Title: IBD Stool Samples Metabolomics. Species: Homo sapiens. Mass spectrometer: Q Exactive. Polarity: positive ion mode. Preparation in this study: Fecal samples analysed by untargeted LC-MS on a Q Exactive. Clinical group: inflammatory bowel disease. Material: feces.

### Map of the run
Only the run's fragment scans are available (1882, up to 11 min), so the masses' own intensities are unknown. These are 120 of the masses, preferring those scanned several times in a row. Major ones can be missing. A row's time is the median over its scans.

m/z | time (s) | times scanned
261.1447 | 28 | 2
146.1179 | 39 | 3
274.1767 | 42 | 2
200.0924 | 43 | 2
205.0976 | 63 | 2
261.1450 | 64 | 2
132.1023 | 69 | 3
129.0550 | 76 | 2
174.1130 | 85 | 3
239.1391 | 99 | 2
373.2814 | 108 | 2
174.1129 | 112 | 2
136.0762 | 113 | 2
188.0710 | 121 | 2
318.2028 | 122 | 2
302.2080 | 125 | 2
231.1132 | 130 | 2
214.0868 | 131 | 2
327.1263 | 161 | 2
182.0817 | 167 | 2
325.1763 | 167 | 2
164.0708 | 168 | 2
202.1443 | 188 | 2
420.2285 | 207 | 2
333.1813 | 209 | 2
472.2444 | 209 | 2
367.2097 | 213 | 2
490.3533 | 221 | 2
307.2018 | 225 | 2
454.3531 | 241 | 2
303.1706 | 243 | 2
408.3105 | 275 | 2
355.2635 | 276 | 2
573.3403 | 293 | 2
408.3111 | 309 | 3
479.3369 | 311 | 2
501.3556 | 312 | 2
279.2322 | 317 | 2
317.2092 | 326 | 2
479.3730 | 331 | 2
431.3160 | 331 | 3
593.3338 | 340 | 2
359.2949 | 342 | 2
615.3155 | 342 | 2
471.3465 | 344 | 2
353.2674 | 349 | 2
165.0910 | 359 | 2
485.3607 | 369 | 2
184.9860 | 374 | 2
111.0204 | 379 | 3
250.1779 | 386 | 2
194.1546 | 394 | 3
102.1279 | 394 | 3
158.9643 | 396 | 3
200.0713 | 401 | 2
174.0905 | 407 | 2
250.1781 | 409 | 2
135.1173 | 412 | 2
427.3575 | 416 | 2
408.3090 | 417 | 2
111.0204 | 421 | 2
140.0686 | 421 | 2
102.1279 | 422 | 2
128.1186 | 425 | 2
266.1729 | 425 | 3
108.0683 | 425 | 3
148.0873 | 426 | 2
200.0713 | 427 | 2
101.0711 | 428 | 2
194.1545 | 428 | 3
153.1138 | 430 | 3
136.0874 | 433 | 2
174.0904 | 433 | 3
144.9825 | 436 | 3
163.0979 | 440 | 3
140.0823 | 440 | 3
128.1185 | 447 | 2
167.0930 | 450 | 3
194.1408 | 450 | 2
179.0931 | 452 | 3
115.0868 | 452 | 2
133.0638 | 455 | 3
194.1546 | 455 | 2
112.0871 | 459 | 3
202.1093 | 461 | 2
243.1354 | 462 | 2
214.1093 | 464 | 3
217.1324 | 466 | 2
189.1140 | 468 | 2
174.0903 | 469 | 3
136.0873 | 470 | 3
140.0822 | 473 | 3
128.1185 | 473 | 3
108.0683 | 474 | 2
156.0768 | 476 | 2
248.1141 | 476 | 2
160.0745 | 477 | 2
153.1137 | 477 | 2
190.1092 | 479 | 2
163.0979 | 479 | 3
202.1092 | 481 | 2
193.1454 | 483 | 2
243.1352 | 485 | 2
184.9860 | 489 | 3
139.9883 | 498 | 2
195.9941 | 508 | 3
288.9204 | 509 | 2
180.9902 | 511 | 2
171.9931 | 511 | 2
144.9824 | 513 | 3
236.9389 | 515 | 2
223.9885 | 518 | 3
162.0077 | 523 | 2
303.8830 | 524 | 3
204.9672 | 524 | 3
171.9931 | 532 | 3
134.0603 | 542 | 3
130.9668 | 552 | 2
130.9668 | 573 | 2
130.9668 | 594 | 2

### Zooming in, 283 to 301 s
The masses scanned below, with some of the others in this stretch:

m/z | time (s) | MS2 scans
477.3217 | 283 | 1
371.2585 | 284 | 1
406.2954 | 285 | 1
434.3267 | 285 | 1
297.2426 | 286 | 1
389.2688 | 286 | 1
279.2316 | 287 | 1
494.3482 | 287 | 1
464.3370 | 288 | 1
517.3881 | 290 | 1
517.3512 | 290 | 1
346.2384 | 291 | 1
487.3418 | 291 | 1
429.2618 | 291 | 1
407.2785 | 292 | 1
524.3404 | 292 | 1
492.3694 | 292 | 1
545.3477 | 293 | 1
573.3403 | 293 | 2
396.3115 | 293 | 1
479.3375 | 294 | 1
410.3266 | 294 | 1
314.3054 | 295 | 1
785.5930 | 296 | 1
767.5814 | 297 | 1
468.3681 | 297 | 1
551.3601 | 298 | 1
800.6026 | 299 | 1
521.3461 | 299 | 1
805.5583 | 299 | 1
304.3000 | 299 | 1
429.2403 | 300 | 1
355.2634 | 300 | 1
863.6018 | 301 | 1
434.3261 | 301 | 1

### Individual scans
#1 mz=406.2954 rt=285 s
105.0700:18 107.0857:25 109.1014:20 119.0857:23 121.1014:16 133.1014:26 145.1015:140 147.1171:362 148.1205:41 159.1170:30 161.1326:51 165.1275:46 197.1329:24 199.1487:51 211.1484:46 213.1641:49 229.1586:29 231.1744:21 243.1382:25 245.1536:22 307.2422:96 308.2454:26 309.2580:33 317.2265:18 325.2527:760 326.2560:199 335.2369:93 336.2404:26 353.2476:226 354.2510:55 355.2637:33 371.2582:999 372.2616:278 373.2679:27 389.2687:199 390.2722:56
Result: The ion is C24H40NO4+. Class: Steroids and steroid derivatives.
Annotated peaks:
145.1015 C11H13+
147.1171 C11H15+
161.1326 C12H17+
165.1275 C11H17O+
199.1487 C15H19+
211.1484 C16H19+
213.1641 C16H21+ (C8H19NO4 lost)
307.2422 C23H31+
325.2527 C23H33O+
335.2369 C24H31O+
353.2476 C24H33O2+ (2 H2O + NH3 lost)
371.2582 C24H35O3+ (H2O + NH3 lost)
389.2687 C24H37O4+ (NH3 lost)

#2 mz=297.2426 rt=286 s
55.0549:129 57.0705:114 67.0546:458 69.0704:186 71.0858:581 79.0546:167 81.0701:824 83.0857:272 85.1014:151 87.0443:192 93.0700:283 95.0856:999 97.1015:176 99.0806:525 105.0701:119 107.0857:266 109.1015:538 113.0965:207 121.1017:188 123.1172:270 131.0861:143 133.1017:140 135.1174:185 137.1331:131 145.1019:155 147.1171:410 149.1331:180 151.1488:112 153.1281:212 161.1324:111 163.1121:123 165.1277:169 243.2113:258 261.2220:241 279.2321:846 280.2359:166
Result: The ion is C18H33O3+.
Annotated peaks:
55.0549 C4H7+
57.0705 C4H9+
67.0546 C5H7+
69.0704 C5H9+
71.0858 C5H11+
79.0546 C6H7+
81.0701 C6H9+
83.0857 C6H11+
85.1014 C6H13+
87.0443 C4H7O2+
93.0700 C7H9+
95.0856 C7H11+
97.1015 C7H13+
99.0806 C6H11O+ (C12H22O2 lost)
105.0701 C8H9+
107.0857 C8H11+ (C10H22O3 lost)
109.1015 C8H13+ (C10H20O3 lost)
113.0965 C7H13O+ (C11H20O2 lost)
121.1017 C9H13+ (C9H20O3 lost)
123.1172 C9H15+ (C9H18O3 lost)
131.0861 C10H11+
133.1017 C10H13+
135.1174 C10H15+ (C8H18O3 lost)
137.1331 C10H17+ (C8H16O3 lost)
145.1019 C11H13+
147.1171 C11H15+
149.1331 C11H17+ (C7H16O3 lost)
151.1488 C11H19+ (C7H14O3 lost)
153.1281 C10H17O+ (C8H16O2 lost)
161.1324 C12H17+
163.1121 C11H15O+
165.1277 C11H17O+ (C7H16O2 lost)
243.2113 C18H27+ (3 H2O lost)
261.2220 C18H29O+ (2 H2O lost)
279.2321 C18H31O2+ (H2O lost)

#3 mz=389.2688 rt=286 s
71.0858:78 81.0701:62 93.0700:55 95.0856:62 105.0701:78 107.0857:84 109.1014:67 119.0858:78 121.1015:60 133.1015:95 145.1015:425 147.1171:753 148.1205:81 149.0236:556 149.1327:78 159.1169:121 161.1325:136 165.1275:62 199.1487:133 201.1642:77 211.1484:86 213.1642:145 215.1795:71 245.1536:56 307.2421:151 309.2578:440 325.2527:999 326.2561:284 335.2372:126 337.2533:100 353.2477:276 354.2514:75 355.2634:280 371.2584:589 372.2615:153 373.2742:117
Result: The ion is C24H37O4+. Class: Steroids and steroid derivatives.
Annotated peaks:
71.0858 C5H11+
81.0701 C6H9+
93.0700 C7H9+
95.0856 C7H11+
105.0701 C8H9+
107.0857 C8H11+
109.1014 C8H13+
119.0858 C9H11+
121.1015 C9H13+
133.1015 C10H13+
145.1015 C11H13+
147.1171 C11H15+
149.0236 C8H5O3+
149.1327 C11H17+
159.1169 C12H15+
161.1325 C12H17+
165.1275 C11H17O+
199.1487 C15H19+ (C9H18O4 lost)
201.1642 C15H21+ (C9H16O4 lost)
211.1484 C16H19+ (C8H18O4 lost)
213.1642 C16H21+ (C8H16O4 lost)
215.1795 C16H23+ (C8H14O4 lost)
245.1536 C16H21O2+ (C8H16O2 lost)
307.2421 C23H31+
309.2578 C23H33+ (CH4O4 lost)
325.2527 C23H33O+ (CH2O2 + H2O lost)
335.2372 C24H31O+ (3 H2O lost)
353.2477 C24H33O2+ (2 H2O lost)
371.2584 C24H35O3+ (H2O lost)

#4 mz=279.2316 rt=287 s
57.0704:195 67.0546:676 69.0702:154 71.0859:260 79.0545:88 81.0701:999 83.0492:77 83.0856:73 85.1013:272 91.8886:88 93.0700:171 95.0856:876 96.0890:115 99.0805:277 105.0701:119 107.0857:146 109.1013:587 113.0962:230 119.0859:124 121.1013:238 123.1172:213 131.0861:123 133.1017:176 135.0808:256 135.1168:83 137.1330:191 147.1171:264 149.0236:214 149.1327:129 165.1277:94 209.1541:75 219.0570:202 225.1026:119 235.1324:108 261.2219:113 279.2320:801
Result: The ion is C18H31O2+. Class: Fatty Acyls.
Annotated peaks:
57.0704 C4H9+
67.0546 C5H7+
69.0702 C5H9+
71.0859 C5H11+
79.0545 C6H7+
81.0701 C6H9+ (C12H22O2 lost)
83.0492 C5H7O+ (C13H24O lost)
83.0856 C6H11+ (C12H20O2 lost)
85.1013 C6H13+ (C12H18O2 lost)
93.0700 C7H9+ (C11H22O2 lost)
95.0856 C7H11+ (C11H20O2 lost)
99.0805 C6H11O+ (C12H20O lost)
105.0701 C8H9+ (C10H22O2 lost)
107.0857 C8H11+ (C10H20O2 lost)
109.1013 C8H13+ (C10H18O2 lost)
113.0962 C7H13O+ (C11H18O lost)
119.0859 C9H11+ (C9H20O2 lost)
121.1013 C9H13+ (C9H18O2 lost)
123.1172 C9H15+ (C9H16O2 lost)
131.0861 C10H11+
133.1017 C10H13+ (C8H18O2 lost)
135.0808 C9H11O+ (C9H20O lost)
135.1168 C10H15+ (C8H16O2 lost)
137.1330 C10H17+ (C8H14O2 lost)
147.1171 C11H15+ (C7H16O2 lost)
149.1327 C11H17+ (C7H14O2 lost)
165.1277 C11H17O+ (C7H14O lost)
209.1541 C13H21O2+ (C5H10 lost)
261.2219 C18H29O+ (H2O lost)
279.2320 precursor

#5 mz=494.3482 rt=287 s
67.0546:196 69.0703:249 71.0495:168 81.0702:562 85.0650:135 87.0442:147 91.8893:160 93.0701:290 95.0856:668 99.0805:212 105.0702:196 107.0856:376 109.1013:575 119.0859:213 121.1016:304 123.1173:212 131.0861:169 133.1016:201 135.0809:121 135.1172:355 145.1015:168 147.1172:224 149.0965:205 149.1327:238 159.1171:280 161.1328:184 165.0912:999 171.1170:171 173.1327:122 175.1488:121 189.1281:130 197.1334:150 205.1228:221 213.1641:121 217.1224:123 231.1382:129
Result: The ion is C28H48NO6+.
Annotated peaks:
67.0546 C5H7+
69.0703 C5H9+
71.0495 C4H7O+
81.0702 C6H9+
85.0650 C5H9O+
87.0442 C4H7O2+
93.0701 C7H9+
95.0856 C7H11+
99.0805 C6H11O+
105.0702 C8H9+
107.0856 C8H11+
109.1013 C8H13+
119.0859 C9H11+
121.1016 C9H13+
123.1173 C9H15+
131.0861 C10H11+
133.1016 C10H13+
135.0809 C9H11O+
135.1172 C10H15+
145.1015 C11H13+
147.1172 C11H15+
149.0965 C10H13O+
149.1327 C11H17+
159.1171 C12H15+
161.1328 C12H17+
165.0912 C10H13O2+
171.1170 C13H15+
173.1327 C13H17+
175.1488 C13H19+
189.1281 C13H17O+
197.1334 C15H17+
205.1228 C13H17O2+
213.1641 C16H21+
217.1224 C14H17O2+
231.1382 C15H19O2+

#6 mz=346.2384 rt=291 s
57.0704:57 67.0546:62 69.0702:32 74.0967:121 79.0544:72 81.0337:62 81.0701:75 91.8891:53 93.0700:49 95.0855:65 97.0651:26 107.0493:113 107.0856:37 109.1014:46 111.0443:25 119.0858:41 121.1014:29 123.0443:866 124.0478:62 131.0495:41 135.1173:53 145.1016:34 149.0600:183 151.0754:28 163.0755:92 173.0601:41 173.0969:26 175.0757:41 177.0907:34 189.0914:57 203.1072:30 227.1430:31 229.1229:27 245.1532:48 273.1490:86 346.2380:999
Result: Ion C21H32NO3+, likely [M+H]+ of C21H31NO3; structure open. Class: Phenols.
Annotated peaks:
57.0704 C4H9+
67.0546 C5H7+
74.0967 C4H12N+
79.0544 C6H7+
81.0337 C5H5O+
81.0701 C6H9+
93.0700 C7H9+
95.0855 C7H11+
107.0493 C7H7O+
107.0856 C8H11+
109.1014 C8H13+
119.0858 C9H11+
123.0443 C7H7O2+
131.0495 C9H7O+
135.1173 C10H15+
149.0600 C9H9O2+ (C12H23NO lost)
163.0755 C10H11O2+ (C11H21NO lost)
173.0601 C11H9O2+ (C10H23NO lost)
175.0757 C11H11O2+ (C10H21NO lost)
189.0914 C12H13O2+ (C9H19NO lost)
245.1532 C16H21O2+ (C5H11NO lost)
273.1490 C17H21O3+ (C4H11N lost)
346.2380 precursor
Candidates for C21H31NO3 [M+H]+, with the chance of each:
0.21 CC(C)CNC(=O)C=CC=CCCCCCCc1ccc(O)c(O)c1 (in silico)
0.79 none of these

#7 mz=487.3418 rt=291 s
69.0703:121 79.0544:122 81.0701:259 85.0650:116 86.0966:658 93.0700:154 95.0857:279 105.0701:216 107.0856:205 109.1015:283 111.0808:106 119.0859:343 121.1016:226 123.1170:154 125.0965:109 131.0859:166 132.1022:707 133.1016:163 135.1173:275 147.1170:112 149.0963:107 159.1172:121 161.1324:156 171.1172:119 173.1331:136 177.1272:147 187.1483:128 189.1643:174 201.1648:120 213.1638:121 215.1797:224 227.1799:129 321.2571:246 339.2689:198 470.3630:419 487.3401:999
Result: Fragments with one fitting formula: 173.1331 C13H17+, 171.1172 C13H15+, 161.1324 C12H17+, 159.1172 C12H15+, 149.0963 C10H13O+, 147.1170 C11H15+, 135.1173 C10H15+, 133.1016 C10H13+, 132.1022 C6H14NO2+, 131.0859 C10H11+, 125.0965 C8H13O+, 123.1170 C9H15+, 121.1016 C9H13+, 119.0859 C9H11+, 111.0808 C7H11O+, 109.1015 C8H13+, 107.0856 C8H11+, 105.0701 C8H9+, 95.0857 C7H11+, 93.0700 C7H9+, 86.0966 C5H12N+, 85.0650 C5H9O+, 81.0701 C6H9+, 79.0544 C6H7+, 69.0703 C5H9+. Commonly read as 86.0966 (leucine or isoleucine immonium), though other structures fit. No formula scored well. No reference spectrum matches.

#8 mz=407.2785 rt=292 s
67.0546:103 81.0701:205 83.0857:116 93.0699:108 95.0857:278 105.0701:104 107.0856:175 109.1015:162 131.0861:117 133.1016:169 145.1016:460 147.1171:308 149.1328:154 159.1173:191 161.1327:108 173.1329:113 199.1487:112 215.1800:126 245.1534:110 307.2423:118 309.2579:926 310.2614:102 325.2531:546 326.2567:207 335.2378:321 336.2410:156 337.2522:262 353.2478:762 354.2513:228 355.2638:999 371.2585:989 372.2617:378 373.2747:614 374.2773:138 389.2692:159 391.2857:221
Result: The ion is C24H39O5+. Class: Steroids and steroid derivatives.
Annotated peaks:
67.0546 C5H7+
81.0701 C6H9+
83.0857 C6H11+
93.0699 C7H9+
95.0857 C7H11+
105.0701 C8H9+
107.0856 C8H11+
109.1015 C8H13+
131.0861 C10H11+
133.1016 C10H13+
145.1016 C11H13+
147.1171 C11H15+
149.1328 C11H17+
159.1173 C12H15+
161.1327 C12H17+
173.1329 C13H17+
199.1487 C15H19+
215.1800 C16H23+ (C8H16O5 lost)
245.1534 C16H21O2+ (C8H18O3 lost)
307.2423 C23H31+
309.2579 C23H33+
325.2531 C23H33O+
335.2378 C24H31O+
353.2478 C24H33O2+ (3 H2O lost)
371.2585 C24H35O3+ (2 H2O lost)
389.2692 C24H37O4+ (H2O lost)

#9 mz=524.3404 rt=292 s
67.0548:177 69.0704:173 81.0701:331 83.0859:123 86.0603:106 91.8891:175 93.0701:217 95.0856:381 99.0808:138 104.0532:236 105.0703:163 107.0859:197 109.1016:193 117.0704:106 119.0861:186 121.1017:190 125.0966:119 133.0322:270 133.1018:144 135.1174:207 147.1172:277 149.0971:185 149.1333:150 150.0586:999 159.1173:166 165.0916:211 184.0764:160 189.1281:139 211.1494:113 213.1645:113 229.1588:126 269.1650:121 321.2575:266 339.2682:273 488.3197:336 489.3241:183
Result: Ion C29H50NO5S+, likely [M+H]+ of C29H49NO5S; structure open. Class: Steroids and steroid derivatives.
Annotated peaks:
67.0548 C5H7+
69.0704 C5H9+
81.0701 C6H9+
83.0859 C6H11+
86.0603 C4H8NO+
93.0701 C7H9+
95.0856 C7H11+
99.0808 C6H11O+
104.0532 C4H10NS+
105.0703 C8H9+
107.0859 C8H11+
109.1016 C8H13+
117.0704 C9H9+
119.0861 C9H11+
121.1017 C9H13+
125.0966 C8H13O+
133.0322 C5H9O2S+
133.1018 C10H13+
135.1174 C10H15+
147.1172 C11H15+
149.0971 C10H13O+
149.1333 C11H17+
150.0586 C5H12NO2S+
159.1173 C12H15+
165.0916 C10H13O2+
184.0764 C12H10NO+
189.1281 C13H17O+
211.1494 C16H19+
213.1645 C16H21+
229.1588 C16H21O+
339.2682 C24H35O+
488.3197 C29H46NO3S+ (2 H2O lost)
Candidates for C29H49NO5S [M+H]+, with the chance of each:
0.22 Met-DCA, CSCCC(NC(=O)CCC(C)C1CCC2C3CCC4CC(O)CCC4(C)C3CC(O)C12C)C(=O)O
0.78 none of these

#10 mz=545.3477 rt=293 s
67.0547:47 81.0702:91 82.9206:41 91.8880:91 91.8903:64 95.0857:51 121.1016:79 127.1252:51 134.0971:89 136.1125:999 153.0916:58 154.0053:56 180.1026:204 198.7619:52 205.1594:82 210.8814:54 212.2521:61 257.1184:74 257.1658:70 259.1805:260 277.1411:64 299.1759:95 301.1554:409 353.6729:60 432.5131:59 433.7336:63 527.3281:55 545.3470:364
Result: Tentative composition C32H49O7+. This ion alone may not settle the call. Some main peaks are unassigned, so the spectrum may be mixed.

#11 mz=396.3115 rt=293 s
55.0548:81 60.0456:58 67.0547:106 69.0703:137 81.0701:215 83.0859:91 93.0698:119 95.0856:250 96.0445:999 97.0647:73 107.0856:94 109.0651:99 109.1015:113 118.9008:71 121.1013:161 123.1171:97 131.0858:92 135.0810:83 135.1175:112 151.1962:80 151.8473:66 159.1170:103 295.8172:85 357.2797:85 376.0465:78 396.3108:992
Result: Tentative composition C23H42NO4+.
Annotated peaks:
55.0548 C4H7+
67.0547 C5H7+
69.0703 C5H9+
81.0701 C6H9+
83.0859 C6H11+
93.0698 C7H9+
95.0856 C7H11+
96.0445 C5H6NO+
97.0647 C6H9O+
107.0856 C8H11+
109.0651 C7H9O+
109.1015 C8H13+
121.1013 C9H13+
123.1171 C9H15+
131.0858 C10H11+
135.0810 C9H11O+
135.1175 C10H15+
159.1170 C12H15+
396.3108 precursor

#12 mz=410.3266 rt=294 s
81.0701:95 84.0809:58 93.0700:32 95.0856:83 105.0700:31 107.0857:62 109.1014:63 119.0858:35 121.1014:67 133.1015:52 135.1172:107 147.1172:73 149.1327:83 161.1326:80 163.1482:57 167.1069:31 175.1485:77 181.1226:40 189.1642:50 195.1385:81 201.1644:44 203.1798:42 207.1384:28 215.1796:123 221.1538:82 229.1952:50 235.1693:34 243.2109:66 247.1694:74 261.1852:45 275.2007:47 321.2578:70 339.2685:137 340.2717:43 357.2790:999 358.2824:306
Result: The ion is C24H44NO4+. Class: Steroids and steroid derivatives.
Annotated peaks:
81.0701 C6H9+
95.0856 C7H11+
107.0857 C8H11+
109.1014 C8H13+
121.1014 C9H13+
133.1015 C10H13+
135.1172 C10H15+
147.1172 C11H15+
149.1327 C11H17+
161.1326 C12H17+
163.1482 C12H19+
175.1485 C13H19+
181.1226 C11H17O2+
189.1642 C14H21+
195.1385 C12H19O2+
201.1644 C15H21+
203.1798 C15H23+
215.1796 C16H23+
221.1538 C14H21O2+ (C10H23NO2 lost)
321.2578 C24H33+
339.2685 C24H35O+
357.2790 C24H37O2+ (2 H2O + NH3 lost)

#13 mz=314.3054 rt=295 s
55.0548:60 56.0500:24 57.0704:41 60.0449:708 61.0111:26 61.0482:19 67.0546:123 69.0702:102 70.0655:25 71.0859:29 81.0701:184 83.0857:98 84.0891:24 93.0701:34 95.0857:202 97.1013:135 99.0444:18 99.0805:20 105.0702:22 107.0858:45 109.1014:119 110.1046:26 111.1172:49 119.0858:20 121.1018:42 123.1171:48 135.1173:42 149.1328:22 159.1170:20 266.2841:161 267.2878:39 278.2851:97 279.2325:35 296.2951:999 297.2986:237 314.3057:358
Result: Ion C19H40NO2+, likely [M+H]+ of C19H39NO2; structure open. Class: Organooxygen compounds.
Annotated peaks:
55.0548 C4H7+
57.0704 C4H9+
60.0449 C2H6NO+
67.0546 C5H7+
69.0702 C5H9+
81.0701 C6H9+
83.0857 C6H11+
95.0857 C7H11+
97.1013 C7H13+
107.0858 C8H11+
109.1014 C8H13+
111.1172 C8H15+
121.1018 C9H13+
123.1171 C9H15+
135.1173 C10H15+
266.2841 C18H36N+ (CH4O2 lost)
278.2851 C19H36N+ (2 H2O lost)
296.2951 C19H38NO+ (H2O lost)
314.3057 precursor

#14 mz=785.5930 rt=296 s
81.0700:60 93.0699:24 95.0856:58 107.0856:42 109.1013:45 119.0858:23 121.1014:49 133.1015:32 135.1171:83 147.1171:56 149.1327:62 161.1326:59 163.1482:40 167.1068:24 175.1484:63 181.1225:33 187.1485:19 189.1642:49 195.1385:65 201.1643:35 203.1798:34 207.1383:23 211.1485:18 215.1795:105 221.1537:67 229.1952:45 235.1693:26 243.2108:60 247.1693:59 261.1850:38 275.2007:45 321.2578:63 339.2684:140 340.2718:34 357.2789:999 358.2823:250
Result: The ion is C48H81O8+. Class: Steroids and steroid derivatives.
Annotated peaks:
81.0700 C6H9+
95.0856 C7H11+
107.0856 C8H11+
109.1013 C8H13+
121.1014 C9H13+
135.1171 C10H15+
147.1171 C11H15+
149.1327 C11H17+
161.1326 C12H17+
175.1484 C13H19+
189.1642 C14H21+
195.1385 C12H19O2+
215.1795 C16H23+
221.1537 C14H21O2+
229.1952 C17H25+
243.2108 C18H27+
247.1693 C16H23O2+
275.2007 C18H27O2+
321.2578 C24H33+
339.2684 C24H35O+
357.2789 C24H37O2+

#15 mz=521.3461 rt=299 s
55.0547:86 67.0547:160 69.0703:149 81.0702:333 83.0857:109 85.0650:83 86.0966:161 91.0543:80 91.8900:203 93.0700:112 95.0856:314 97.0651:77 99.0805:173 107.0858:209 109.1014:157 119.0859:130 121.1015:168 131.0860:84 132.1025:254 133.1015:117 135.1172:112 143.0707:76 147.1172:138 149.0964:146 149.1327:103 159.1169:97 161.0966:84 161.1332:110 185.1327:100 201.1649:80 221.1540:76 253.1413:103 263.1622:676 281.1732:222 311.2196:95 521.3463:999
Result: Fragments with one fitting formula: 161.1332 C12H17+, 159.1169 C12H15+, 149.1327 C11H17+, 149.0964 C10H13O+, 147.1172 C11H15+, 143.0707 C7H11O3+, 135.1172 C10H15+, 133.1015 C10H13+, 132.1025 C6H14NO2+, 131.0860 C10H11+, 121.1015 C9H13+, 119.0859 C9H11+, 109.1014 C8H13+, 107.0858 C8H11+, 99.0805 C6H11O+, 97.0651 C6H9O+, 95.0856 C7H11+, 93.0700 C7H9+, 91.0543 C7H7+, 86.0966 C5H12N+, 85.0650 C5H9O+, 83.0857 C6H11+, 81.0702 C6H9+, 69.0703 C5H9+, 67.0547 C5H7+, 55.0547 C4H7+. No formula scored well. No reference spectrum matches.

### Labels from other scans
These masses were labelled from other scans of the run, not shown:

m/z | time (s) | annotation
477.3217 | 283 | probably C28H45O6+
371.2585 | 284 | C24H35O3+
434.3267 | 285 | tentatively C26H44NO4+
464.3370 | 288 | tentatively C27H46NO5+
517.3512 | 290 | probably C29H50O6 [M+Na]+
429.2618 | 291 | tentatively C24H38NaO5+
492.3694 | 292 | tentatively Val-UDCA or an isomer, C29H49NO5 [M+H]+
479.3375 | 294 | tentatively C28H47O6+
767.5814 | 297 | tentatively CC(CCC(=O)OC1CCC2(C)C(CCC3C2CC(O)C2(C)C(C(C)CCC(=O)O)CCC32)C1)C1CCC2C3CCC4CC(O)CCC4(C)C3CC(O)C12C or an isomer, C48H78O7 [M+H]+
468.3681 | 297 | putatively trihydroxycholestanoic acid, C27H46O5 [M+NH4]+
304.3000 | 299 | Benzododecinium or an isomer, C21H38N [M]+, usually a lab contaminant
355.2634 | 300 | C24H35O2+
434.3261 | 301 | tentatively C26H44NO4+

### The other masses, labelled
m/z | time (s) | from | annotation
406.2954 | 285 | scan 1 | C24H40NO4+
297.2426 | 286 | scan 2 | C18H33O3+
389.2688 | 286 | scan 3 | C24H37O4+
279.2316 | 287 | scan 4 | C18H31O2+
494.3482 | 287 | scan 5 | C28H48NO6+
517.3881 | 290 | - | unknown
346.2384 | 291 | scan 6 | probably C21H31NO3 [M+H]+
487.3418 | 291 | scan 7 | unknown
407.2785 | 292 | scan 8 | C24H39O5+
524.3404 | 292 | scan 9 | probably C29H49NO5S [M+H]+
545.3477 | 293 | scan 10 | tentatively C32H49O7+ (the spectrum may be mixed)
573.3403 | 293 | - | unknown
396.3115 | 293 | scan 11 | tentatively C23H42NO4+
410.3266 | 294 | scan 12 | C24H44NO4+
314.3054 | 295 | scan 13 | probably C19H39NO2 [M+H]+
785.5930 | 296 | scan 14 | C48H81O8+
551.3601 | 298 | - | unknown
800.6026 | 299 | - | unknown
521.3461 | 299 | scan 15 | unknown
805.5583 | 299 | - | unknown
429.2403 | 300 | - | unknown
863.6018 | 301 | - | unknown